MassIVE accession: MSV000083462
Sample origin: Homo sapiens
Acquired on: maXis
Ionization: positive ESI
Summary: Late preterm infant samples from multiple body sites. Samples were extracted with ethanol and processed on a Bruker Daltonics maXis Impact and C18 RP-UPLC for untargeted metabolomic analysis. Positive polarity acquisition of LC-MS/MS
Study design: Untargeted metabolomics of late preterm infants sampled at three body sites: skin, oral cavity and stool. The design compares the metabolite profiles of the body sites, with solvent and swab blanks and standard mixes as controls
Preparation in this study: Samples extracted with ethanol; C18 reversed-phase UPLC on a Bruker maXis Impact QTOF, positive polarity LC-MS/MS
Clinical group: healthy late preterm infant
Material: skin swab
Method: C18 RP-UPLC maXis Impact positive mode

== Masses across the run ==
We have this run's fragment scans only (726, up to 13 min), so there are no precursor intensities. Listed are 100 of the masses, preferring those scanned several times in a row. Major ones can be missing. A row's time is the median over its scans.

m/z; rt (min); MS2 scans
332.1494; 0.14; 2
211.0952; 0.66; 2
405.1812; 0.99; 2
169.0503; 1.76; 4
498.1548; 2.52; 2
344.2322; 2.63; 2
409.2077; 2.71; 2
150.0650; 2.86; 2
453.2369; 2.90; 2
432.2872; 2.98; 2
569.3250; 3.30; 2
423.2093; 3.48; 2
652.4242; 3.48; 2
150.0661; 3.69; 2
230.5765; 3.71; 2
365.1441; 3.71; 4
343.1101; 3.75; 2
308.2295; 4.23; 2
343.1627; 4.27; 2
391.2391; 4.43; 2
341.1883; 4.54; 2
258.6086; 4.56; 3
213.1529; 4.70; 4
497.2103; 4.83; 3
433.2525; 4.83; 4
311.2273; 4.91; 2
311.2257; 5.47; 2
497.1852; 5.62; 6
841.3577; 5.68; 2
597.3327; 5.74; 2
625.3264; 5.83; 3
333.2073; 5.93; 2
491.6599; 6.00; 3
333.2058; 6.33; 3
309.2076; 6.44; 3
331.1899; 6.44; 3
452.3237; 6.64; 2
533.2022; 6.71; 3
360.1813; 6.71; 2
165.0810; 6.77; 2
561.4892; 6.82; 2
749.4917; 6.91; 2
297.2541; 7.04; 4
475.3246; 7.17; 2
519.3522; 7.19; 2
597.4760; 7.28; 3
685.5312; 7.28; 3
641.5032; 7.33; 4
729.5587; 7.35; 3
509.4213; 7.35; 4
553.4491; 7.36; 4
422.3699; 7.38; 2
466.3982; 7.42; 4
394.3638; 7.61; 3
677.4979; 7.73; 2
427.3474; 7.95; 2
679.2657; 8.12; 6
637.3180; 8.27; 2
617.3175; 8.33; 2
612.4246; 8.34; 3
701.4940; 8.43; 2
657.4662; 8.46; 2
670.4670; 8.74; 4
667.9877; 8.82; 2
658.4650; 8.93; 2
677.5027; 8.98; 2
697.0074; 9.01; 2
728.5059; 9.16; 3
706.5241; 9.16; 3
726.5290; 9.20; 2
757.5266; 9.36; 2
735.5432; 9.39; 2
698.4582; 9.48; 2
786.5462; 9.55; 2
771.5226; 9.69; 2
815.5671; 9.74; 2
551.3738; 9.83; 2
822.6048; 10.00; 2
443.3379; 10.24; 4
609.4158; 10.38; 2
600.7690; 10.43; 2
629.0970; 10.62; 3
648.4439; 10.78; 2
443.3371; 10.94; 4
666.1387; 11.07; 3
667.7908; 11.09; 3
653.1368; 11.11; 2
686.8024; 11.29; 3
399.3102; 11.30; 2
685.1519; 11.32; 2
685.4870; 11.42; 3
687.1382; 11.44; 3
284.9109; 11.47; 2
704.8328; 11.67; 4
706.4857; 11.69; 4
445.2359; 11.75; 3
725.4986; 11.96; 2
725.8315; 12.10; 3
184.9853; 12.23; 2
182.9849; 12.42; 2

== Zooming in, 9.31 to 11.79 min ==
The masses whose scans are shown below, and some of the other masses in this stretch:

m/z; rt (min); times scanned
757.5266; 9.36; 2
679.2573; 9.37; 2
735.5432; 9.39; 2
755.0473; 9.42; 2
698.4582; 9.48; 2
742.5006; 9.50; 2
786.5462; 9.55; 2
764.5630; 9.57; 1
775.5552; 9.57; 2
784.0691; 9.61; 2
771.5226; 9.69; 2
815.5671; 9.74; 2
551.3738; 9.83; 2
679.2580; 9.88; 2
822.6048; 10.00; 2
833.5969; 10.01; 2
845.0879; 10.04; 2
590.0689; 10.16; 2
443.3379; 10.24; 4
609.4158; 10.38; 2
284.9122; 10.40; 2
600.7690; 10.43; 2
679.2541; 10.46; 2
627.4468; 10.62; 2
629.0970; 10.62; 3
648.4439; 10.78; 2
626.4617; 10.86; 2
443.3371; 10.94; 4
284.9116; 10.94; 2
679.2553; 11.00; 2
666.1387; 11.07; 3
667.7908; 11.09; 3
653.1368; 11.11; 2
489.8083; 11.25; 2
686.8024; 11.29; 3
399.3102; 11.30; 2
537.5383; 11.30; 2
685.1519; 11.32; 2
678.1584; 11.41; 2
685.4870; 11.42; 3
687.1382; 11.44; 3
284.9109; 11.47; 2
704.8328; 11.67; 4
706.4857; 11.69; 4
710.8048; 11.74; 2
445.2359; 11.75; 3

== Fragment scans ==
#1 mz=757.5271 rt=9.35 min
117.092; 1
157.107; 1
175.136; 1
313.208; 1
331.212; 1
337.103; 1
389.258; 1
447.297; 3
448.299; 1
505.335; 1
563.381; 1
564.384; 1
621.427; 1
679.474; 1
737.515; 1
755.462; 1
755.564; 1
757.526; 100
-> Tentative composition C42H75N2NaO6P+. Another ion of the same compound would help confirm this. Confidence 0.84.
Fragment ions:
  117.092 C6H13O2+
  679.474 C36H69N2NaO6P+ (loss of C6H6)
  757.526 C42H75N2NaO6P+ (precursor)

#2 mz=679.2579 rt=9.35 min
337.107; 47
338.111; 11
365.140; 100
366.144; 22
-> Candidate ion formulas, none certain: C33H43O15+ 0.28. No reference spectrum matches.

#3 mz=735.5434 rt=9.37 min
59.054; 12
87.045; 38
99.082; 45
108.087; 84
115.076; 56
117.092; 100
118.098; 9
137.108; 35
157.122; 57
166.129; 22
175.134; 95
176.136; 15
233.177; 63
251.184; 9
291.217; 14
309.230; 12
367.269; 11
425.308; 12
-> Tentative composition C42H76N2O6P+. A better scan would help confirm this. Confidence 0.78.
Fragment ions:
  87.045 C4H7O2+
  99.082 C6H11O+
  115.076 C6H11O2+
  117.092 C6H13O2+
  157.122 C9H17O2+
  175.134 C9H19O3+
  367.269 C17H40N2O4P+

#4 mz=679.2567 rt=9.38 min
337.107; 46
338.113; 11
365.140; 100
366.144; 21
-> Candidate ion formulas, none certain: C33H43O15+ 0.25. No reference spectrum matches.

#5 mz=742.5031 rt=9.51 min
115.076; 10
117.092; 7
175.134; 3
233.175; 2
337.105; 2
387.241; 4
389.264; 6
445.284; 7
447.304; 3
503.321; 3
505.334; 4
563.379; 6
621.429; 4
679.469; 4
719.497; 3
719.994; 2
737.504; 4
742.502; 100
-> Candidate ion formulas, none certain: C40H73NO9P+ 0.34. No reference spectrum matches.

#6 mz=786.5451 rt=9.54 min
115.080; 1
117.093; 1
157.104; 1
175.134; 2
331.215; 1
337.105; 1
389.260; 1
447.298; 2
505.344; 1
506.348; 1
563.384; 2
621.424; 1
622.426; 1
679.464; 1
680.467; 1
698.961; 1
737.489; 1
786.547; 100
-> Tentatively the lipid PC O-36:6 (C44H78NO7P, [M+Na]+). Another ion of the same compound would help confirm this. Confidence 0.65.
Fragment ions:
  175.134 C9H19O3+
  447.298 C25H45NaO3P+
  786.547 C44H78NNaO7P+ (precursor)

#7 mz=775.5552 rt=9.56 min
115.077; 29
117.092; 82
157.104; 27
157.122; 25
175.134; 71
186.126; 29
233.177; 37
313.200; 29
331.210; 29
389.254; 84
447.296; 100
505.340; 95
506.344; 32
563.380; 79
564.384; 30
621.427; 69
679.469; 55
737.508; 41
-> By mass alone: 115.077 C6H11O2+. Formula: undetermined. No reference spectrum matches.

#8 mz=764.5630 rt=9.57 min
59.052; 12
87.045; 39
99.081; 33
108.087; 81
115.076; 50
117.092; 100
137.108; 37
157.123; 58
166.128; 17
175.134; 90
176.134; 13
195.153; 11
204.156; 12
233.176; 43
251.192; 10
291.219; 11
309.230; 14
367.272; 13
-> Appears at about the same time as scan 6, and the two masses fit one molecule, C44H78NO7P, as [M+Na]+ there and [M+H]+ here. Tentatively the lipid PC O-36:6 (C44H78NO7P, [M+H]+). A better scan would help confirm this. Confidence 0.64.
Fragment ions:
  87.045 C4H7O2+
  99.081 C6H11O+
  115.076 C6H11O2+
  117.092 C6H13O2+
  157.123 C9H17O2+
  175.134 C9H19O3+
  233.176 C12H25O4+

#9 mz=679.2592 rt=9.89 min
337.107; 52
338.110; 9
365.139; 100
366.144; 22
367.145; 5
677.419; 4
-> Candidate ion formulas, none certain: C33H43O15+ 0.40. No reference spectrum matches.

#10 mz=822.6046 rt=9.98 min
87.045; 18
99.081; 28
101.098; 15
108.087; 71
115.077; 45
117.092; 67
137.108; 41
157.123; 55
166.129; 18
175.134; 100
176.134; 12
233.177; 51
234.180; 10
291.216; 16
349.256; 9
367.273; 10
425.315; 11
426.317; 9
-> By mass alone: 101.098 C6H13O+, 87.045 C4H7O2+. Formula: undetermined. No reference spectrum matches.

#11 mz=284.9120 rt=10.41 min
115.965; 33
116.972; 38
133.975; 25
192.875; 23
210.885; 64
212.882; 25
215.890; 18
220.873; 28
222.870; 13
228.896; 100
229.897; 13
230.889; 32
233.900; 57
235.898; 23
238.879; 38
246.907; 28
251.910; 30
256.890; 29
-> Likely inorganic or metal-containing ion. Confidence 0.80.

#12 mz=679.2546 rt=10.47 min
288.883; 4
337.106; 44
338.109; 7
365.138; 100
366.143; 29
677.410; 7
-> Candidate ion formulas, none certain: C40H39O10+ 0.32; C33H43O15+ 0.08. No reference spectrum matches.

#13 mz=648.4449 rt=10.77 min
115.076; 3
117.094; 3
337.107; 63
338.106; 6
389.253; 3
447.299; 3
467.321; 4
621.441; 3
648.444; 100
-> Candidate ion formulas, none certain: C37H62NO8+ 0.21. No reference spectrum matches.

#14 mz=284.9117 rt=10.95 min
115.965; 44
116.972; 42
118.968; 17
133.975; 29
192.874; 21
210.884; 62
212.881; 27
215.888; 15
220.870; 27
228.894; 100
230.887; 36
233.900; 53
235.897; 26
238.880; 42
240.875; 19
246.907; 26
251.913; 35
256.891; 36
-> Likely inorganic or metal-containing ion. Confidence 0.80.

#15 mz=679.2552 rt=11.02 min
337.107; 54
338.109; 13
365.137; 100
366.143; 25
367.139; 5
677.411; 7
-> Candidate ion formulas, none certain: C40H39O10+ 0.11. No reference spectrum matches.

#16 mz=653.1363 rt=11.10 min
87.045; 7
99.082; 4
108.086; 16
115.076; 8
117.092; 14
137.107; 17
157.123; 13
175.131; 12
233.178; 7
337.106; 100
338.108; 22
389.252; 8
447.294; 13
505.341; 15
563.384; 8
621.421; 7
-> By mass alone: 87.045 C4H7O2+. Candidate ion formulas, none certain: C20H33N2O20S+ 0.10. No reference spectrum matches.

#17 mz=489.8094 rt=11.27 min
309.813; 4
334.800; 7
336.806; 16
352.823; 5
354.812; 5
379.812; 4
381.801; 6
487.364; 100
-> Likely inorganic or metal-containing ion. Confidence 0.80.

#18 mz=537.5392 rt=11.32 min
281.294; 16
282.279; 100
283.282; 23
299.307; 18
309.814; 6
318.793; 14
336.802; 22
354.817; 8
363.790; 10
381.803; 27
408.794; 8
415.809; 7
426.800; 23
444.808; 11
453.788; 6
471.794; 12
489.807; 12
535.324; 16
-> [M+H]+ of C34H68N2O2; a weak lead is N-[2-(hexadecanoylamino)ethyl]hexadecanamide, CCCCCCCCCCCCCCCC(=O)NCCNC(=O)CCCCCCCCCCCCCCC or something close to it. Some main peaks are unassigned, so the spectrum may be mixed.

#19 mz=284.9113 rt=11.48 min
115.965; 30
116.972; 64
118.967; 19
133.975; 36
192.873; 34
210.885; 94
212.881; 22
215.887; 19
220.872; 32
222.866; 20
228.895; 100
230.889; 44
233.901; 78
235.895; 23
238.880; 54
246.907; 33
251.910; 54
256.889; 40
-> Likely inorganic or metal-containing ion. Confidence 0.80.

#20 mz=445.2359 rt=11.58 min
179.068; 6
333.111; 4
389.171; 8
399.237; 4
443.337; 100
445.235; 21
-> Tentative composition C20H39NaO7P+. Another ion of the same compound would help confirm this. Some main peaks are unassigned, so the spectrum may be mixed.

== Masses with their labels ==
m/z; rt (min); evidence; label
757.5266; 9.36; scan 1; tentatively C42H75N2NaO6P+
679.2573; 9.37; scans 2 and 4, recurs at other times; unlabelled (perhaps background, or a peak's tail)
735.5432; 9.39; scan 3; tentatively C42H76N2O6P+
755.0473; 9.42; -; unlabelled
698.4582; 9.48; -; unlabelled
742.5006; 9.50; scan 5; unlabelled
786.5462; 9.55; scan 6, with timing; probably [M+Na]+ of the molecule that gives 764.5630 (tentatively PC O-36:6)
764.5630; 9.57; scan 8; tentatively PC O-36:6, C44H78NO7P [M+H]+
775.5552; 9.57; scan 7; unlabelled
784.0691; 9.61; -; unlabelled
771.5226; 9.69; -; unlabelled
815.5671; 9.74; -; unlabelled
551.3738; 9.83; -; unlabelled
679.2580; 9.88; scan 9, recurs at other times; unlabelled (perhaps background, or a peak's tail)
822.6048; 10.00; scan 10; unlabelled
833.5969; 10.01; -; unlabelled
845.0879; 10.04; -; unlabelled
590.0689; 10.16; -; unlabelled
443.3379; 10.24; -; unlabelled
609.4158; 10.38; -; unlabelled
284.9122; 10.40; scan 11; probably an inorganic or metal-containing ion
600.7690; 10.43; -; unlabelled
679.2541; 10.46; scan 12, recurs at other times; unlabelled (perhaps background, or a peak's tail)
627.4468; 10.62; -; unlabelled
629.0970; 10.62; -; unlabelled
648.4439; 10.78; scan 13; unlabelled
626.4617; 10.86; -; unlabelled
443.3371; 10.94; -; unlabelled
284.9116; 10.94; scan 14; probably an inorganic or metal-containing ion
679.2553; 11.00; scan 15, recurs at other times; unlabelled (perhaps background, or a peak's tail)
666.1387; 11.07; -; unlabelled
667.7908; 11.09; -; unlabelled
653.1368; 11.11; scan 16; unlabelled
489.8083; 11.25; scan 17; probably an inorganic or metal-containing ion
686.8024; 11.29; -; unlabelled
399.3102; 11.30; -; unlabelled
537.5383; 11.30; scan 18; tentatively N-[2-(hexadecanoylamino)ethyl]hexadecanamide or an isomer, C34H68N2O2 [M+H]+ (the spectrum may be mixed), usually a lab contaminant
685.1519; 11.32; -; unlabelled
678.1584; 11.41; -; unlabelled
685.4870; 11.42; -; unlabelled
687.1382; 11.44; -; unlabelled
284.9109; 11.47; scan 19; probably an inorganic or metal-containing ion
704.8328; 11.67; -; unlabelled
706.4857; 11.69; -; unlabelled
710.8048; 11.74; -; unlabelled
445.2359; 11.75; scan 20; tentatively C20H39NaO7P+ (the spectrum may be mixed)

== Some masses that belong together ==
- At 9.57 min, 2 masses probably come from one molecule, tentatively PC O-36:6 (C44H78NO7P): 764.5630 [M+H]+ and 786.5462 [M+Na]+.